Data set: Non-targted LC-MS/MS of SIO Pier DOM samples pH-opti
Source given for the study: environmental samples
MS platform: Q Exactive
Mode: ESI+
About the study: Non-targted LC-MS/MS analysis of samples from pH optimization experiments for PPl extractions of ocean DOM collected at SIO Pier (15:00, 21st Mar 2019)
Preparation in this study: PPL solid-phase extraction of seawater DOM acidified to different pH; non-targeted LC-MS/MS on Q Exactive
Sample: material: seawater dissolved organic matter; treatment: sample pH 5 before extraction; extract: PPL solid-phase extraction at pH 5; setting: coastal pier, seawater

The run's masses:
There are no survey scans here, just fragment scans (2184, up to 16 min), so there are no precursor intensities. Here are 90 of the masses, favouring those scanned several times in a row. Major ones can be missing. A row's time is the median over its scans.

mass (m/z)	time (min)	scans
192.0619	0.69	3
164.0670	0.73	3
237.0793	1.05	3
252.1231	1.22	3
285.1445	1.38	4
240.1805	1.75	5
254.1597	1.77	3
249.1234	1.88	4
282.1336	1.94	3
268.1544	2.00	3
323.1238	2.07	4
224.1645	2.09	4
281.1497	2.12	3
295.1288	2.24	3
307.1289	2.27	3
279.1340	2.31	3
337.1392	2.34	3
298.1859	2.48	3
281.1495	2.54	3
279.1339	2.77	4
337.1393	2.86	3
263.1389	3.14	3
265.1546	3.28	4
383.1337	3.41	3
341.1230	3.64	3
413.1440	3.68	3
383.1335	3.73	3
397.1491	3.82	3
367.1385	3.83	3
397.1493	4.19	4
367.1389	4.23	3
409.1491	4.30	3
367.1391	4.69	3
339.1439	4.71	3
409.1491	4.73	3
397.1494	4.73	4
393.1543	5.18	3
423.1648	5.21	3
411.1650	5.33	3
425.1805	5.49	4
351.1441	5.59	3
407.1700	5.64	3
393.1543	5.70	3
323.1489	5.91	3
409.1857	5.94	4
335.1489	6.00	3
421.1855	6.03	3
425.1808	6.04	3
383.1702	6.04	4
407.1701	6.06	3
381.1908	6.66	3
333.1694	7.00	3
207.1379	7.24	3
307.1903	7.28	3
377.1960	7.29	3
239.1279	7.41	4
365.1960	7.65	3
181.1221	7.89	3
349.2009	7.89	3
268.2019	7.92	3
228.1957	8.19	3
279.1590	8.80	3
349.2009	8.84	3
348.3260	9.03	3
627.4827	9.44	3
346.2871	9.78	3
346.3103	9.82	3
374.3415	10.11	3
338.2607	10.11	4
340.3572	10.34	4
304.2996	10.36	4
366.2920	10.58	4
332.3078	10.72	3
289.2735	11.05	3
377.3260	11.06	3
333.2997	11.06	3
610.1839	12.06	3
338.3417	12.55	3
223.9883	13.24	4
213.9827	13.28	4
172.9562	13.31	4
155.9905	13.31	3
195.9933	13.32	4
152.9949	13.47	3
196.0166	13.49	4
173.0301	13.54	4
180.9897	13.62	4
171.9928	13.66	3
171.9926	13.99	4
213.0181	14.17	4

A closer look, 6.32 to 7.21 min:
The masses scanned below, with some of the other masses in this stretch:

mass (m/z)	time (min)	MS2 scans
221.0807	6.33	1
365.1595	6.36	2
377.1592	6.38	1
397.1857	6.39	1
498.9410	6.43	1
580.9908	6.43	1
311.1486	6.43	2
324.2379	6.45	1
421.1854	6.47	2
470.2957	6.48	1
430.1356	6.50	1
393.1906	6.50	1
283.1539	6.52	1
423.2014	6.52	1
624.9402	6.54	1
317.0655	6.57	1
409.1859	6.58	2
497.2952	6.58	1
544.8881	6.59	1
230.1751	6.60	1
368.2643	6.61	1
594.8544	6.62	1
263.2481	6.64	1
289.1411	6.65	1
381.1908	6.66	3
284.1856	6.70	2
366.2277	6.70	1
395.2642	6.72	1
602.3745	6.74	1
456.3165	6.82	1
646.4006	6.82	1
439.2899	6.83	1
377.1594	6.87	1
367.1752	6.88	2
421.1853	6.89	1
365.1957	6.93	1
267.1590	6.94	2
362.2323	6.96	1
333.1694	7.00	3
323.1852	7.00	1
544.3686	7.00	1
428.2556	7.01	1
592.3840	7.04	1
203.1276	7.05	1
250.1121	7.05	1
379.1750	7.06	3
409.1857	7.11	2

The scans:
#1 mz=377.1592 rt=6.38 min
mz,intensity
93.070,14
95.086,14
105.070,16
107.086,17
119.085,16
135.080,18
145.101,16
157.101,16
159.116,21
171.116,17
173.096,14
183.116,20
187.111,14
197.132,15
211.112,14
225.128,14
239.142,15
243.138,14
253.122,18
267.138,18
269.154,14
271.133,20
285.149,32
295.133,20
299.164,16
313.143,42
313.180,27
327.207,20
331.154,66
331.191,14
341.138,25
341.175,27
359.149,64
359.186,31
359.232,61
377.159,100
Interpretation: Fragments: 359.149 C20H23O6+, 331.154 C19H23O5+, 313.143 C19H21O4+. Ion formula C20H25O7+; adduct and structure open.

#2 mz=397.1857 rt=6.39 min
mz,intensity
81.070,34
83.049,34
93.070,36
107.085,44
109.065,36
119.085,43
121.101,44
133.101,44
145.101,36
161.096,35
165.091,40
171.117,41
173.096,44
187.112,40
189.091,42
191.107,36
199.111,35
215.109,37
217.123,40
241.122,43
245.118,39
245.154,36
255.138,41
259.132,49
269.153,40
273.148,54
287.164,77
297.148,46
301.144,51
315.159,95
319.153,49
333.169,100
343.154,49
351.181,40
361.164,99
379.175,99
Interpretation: Assigned product ions: 379.175 C20H27O7+, 361.164 C20H25O6+, 333.169 C19H25O5+, 315.159 C19H23O4+, 287.164 C18H23O3+, 273.148 C17H21O3+. C20H29O8+; most likely C20H28O8 as [M+H]+. No structure assigned.

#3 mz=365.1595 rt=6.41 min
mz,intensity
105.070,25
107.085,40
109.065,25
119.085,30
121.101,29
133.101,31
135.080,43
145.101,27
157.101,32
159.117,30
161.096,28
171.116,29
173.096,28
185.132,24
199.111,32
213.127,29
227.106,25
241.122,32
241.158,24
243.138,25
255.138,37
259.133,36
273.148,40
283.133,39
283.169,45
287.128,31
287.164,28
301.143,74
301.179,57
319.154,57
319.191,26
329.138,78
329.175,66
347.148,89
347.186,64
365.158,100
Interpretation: Fragment formulas: 347.148 C19H23O6+, 329.138 C19H21O5+, 301.143 C18H21O4+. C19H25O7+; most likely C19H24O7 as [M+H]+. No structure assigned.

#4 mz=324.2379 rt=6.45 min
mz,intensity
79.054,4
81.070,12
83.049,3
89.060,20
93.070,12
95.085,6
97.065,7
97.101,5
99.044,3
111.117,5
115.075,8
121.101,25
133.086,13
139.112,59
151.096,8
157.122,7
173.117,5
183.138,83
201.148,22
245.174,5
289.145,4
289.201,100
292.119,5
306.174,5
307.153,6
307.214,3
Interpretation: Peaks explained: 289.201 C15H29O5+, 139.112 C9H15O+, 121.101 C9H13+. C15H34NO6+; most likely C15H30O6 as [M+NH4]+. No structure assigned. Class: Fatty Acyls.
Candidates for C15H30O6 [M+NH4]+, with the chance of each:
- O=C(CCCCCCCCO)OCCOCCOCCO (in silico) 0.07
- O=C(O)CCCCCCCCOCCOCCOCCO (in silico) 0.03
- none of these 0.90

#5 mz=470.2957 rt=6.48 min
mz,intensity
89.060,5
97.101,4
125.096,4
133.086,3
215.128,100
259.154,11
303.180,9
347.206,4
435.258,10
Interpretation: Peaks explained: 435.258 C21H39O9+, 215.128 C11H19O4+, 125.096 C8H13O+, 89.060 C4H9O2+. C21H44NO10+; most likely C21H40O10 as [M+NH4]+. No structure assigned.
Candidates for C21H40O10 [M+NH4]+, with the chance of each:
- O=C(O)CCCCCCCC(=O)OCCOCCOCCOCCOCCOCCO (in silico) 0.21
- none of these 0.79

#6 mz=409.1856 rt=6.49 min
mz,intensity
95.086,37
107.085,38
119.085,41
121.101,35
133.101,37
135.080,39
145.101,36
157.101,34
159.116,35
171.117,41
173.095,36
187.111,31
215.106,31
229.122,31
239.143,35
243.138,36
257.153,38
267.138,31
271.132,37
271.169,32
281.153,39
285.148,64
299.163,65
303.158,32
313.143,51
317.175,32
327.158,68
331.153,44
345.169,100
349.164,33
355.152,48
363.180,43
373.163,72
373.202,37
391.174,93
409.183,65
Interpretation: Fragment formulas: 391.174 C21H27O7+, 373.163 C21H25O6+, 345.169 C20H25O5+, 327.158 C20H23O4+, 299.163 C19H23O3+, 285.148 C18H21O3+. C21H29O8+; most likely C21H28O8 as [M+H]+. No structure assigned. Class: Prenol lipids.

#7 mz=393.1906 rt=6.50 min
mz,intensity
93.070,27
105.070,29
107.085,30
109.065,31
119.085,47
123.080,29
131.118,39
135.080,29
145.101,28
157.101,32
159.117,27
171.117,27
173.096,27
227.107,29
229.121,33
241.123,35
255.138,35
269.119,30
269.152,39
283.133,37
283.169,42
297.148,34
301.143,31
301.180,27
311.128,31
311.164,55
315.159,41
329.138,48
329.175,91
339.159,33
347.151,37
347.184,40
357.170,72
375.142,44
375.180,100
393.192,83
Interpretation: Fragments: 375.180 C21H27O6+, 329.175 C20H25O4+. C21H29O7+; most likely C21H28O7 as [M+H]+. No structure assigned. Class: Prenol lipids.

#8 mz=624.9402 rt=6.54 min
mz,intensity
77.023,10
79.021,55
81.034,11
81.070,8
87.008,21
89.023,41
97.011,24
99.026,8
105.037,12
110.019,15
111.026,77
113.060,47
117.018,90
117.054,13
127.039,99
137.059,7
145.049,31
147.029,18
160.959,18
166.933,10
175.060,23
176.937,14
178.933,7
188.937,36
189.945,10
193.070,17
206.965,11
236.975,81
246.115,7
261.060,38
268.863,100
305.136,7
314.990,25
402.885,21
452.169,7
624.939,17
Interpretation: Fragments with one fitting formula: 145.049 C6H9O4+, 127.039 C6H7O3+, 117.018 C4H5O4+, 113.060 C6H9O2+, 89.023 C3H5O3+.

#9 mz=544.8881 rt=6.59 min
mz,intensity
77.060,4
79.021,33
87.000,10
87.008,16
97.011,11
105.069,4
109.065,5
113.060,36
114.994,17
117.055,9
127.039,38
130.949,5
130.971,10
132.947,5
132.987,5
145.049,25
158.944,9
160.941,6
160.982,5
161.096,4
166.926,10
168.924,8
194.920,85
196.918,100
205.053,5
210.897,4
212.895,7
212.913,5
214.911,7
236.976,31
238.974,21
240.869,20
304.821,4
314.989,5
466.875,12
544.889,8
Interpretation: Fragments with one fitting formula: 145.049 C6H9O4+, 127.039 C6H7O3+, 117.055 C5H9O3+, 113.060 C6H9O2+, 87.008 C3H3O3+.

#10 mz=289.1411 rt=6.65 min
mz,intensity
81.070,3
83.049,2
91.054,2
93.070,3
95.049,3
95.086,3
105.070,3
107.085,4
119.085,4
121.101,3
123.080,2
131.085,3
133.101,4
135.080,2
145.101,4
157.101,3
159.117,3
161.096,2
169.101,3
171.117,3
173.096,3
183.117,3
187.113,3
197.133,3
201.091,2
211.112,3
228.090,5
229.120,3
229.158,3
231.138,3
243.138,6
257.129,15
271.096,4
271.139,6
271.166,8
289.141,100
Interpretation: Neutral losses: C2H4O2 to 229.120. Fragments with one fitting formula: 145.101 C11H13+, 133.101 C10H13+, 121.101 C9H13+, 119.085 C9H11+, 107.085 C8H11+.

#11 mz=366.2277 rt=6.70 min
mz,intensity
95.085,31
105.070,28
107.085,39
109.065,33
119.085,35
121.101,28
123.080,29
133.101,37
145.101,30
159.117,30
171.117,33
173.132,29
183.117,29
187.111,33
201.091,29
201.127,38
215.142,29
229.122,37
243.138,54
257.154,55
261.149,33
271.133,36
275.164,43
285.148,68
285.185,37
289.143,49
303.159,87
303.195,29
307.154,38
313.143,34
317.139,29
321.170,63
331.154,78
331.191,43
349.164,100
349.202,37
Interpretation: Neutral losses: H2O + NH3 to 331.191, C2H7N to 321.170, C3H9N to 307.154, C3H9NO2 to 275.164. Fragments with one fitting formula: 171.117 C13H15+, 133.101 C10H13+, 119.085 C9H11+, 109.065 C7H9O+, 107.085 C8H11+.

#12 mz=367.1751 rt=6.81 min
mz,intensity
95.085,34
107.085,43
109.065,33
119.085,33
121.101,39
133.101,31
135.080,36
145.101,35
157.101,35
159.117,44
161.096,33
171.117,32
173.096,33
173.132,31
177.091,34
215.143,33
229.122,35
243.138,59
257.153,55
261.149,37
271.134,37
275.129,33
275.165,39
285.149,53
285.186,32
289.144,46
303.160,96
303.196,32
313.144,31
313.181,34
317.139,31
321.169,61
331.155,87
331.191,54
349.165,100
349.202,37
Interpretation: Assigned ions: 331.155 C19H23O5+, 321.169 C18H25O5+. C19H27O7+; most likely C19H26O7 as [M+H]+. No structure assigned.

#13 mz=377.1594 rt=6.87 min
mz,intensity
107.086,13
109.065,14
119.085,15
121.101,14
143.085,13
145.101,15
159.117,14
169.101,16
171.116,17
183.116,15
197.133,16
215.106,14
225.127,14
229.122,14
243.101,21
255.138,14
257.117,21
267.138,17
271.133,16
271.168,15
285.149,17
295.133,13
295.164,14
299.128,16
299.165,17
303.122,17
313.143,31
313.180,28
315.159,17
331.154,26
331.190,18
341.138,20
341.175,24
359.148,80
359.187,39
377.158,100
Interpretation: Assigned ions: 359.148 C20H23O6+, 341.138 C20H21O5+, 331.154 C19H23O5+, 313.143 C19H21O4+, 257.117 C16H17O3+, 243.101 C15H15O3+. C20H25O7+; most likely C20H24O7 as [M+H]+. No structure assigned.

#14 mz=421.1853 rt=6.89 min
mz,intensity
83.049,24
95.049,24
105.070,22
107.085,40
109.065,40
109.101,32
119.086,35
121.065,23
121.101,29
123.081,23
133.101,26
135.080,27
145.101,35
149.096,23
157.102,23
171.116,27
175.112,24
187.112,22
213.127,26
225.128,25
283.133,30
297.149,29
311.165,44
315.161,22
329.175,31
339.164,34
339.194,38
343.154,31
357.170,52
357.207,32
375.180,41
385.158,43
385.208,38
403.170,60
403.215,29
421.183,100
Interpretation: C22H29O8+; most likely C22H28O8 as [M+H]+. No structure assigned.
Candidates for C22H28O8 [M+H]+, with the chance of each:
- CC1CC12C(=O)C1=C(C(=O)C2O)C2(C)CCCC(C)(CC(=O)O)C2C(O)C1OC=O 0.10
- none of these 0.90

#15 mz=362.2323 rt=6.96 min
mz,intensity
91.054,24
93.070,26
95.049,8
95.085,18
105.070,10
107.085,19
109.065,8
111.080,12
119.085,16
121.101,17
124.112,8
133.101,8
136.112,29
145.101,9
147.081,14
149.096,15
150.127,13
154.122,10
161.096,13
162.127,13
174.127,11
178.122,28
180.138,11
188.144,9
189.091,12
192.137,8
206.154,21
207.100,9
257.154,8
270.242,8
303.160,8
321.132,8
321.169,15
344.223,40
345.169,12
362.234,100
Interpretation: Fragments: 178.122 C11H16NO+, 136.112 C9H14N+. C21H32NO4+; most likely C21H31NO4 as [M+H]+. No structure assigned.

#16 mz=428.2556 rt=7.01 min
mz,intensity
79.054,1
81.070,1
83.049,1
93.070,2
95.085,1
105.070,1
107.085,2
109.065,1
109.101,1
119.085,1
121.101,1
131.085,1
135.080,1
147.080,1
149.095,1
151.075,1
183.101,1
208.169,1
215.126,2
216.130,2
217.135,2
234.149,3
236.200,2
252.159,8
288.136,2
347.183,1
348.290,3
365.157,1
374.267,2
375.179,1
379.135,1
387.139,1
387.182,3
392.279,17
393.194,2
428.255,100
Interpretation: Neutral losses: HCl to 392.279, HPO3 to 348.290. Fragments with one fitting formula: 119.085 C9H11+, 109.101 C8H13+, 107.085 C8H11+, 93.070 C7H9+, 81.070 C6H9+.

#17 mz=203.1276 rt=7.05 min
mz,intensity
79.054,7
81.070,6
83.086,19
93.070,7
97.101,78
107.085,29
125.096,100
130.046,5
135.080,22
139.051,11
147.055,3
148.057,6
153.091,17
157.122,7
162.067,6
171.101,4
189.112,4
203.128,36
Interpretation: Assigned product ions: 125.096 C8H13O+, 97.101 C7H13+. [M+H]+ of C10H18O4; a weak lead is COC(=O)CCCCCCCC(=O)O or something close to it.
Candidates for C10H18O4 [M+H]+, with the chance of each:
- COC(=O)CCCCCCCC(=O)O 0.38
- Sebacic acid, O=C(O)CCCCCCCCC(=O)O 0.09
- none of these 0.53

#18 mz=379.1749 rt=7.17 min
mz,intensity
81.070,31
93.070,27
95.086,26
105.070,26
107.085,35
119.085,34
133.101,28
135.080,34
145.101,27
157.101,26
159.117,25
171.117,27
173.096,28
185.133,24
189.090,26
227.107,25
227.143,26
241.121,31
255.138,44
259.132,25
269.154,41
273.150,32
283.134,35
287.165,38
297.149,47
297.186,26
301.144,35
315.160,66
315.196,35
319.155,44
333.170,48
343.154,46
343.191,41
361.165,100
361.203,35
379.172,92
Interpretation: Neutral losses: H2O to 361.165, 2 H2O to 343.154, CH2O2 to 333.170, CH2O2 + H2O to 315.160. Fragments with one fitting formula: 135.080 C9H11O+, 133.101 C10H13+, 119.085 C9H11+, 107.085 C8H11+, 81.070 C6H9+.

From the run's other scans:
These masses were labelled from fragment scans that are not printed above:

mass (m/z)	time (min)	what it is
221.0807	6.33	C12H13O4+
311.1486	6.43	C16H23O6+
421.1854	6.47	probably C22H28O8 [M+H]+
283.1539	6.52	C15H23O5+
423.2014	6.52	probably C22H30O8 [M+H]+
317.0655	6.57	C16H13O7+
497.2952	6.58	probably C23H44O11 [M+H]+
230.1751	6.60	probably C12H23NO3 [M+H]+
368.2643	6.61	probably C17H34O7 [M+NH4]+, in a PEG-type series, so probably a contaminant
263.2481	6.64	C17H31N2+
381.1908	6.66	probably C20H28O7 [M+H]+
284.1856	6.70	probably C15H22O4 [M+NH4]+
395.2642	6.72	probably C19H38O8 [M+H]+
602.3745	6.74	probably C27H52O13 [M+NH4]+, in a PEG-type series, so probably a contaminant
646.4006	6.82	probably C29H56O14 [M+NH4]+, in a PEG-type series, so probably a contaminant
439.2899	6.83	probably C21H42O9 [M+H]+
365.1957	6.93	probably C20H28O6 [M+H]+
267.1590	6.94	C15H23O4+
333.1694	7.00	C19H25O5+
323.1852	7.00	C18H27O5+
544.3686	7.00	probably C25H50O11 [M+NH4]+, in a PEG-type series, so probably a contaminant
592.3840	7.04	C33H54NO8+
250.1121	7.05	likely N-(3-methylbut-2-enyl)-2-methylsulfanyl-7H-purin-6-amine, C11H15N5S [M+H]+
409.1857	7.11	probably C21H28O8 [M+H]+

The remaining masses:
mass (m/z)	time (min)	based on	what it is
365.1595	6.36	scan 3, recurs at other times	probably C19H24O7 [M+H]+ (perhaps background, or a peak's tail)
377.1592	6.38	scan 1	C20H25O7+
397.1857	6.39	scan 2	probably C20H28O8 [M+H]+
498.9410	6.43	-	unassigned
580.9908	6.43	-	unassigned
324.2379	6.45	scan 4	probably C15H30O6 [M+NH4]+, in a PEG-type series, so probably a contaminant
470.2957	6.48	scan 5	probably C21H40O10 [M+NH4]+, in a PEG-type series, so probably a contaminant
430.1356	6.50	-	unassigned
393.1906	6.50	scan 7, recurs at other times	probably C21H28O7 [M+H]+ (perhaps background, or a peak's tail)
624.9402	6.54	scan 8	unassigned
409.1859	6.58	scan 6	probably C21H28O8 [M+H]+
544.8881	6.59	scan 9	unassigned
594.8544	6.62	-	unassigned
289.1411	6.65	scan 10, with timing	probably [M+Na]+ of the molecule that gives 284.1856 (C15H22O4)
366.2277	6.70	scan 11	unassigned
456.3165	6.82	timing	probably [M+NH4]+ of the molecule that gives 439.2899 (C21H42O9)
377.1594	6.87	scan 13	probably C20H24O7 [M+H]+
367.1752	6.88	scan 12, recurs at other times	probably C19H26O7 [M+H]+ (perhaps background, or a peak's tail)
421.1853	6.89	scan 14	probably C22H28O8 [M+H]+
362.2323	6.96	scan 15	probably C21H31NO4 [M+H]+
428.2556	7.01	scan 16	unassigned
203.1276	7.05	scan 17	tentatively COC(=O)CCCCCCCC(=O)O or an isomer, C10H18O4 [M+H]+
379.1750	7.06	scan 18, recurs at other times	unassigned (perhaps background, or a peak's tail)

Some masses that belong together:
- At 6.70 min, 2 masses probably come from one molecule, C15H22O4: 284.1856 [M+NH4]+ and 289.1411 [M+Na]+.
- At 6.83 min, 2 masses probably come from one molecule, C21H42O9: 439.2899 [M+H]+ and 456.3165 [M+NH4]+.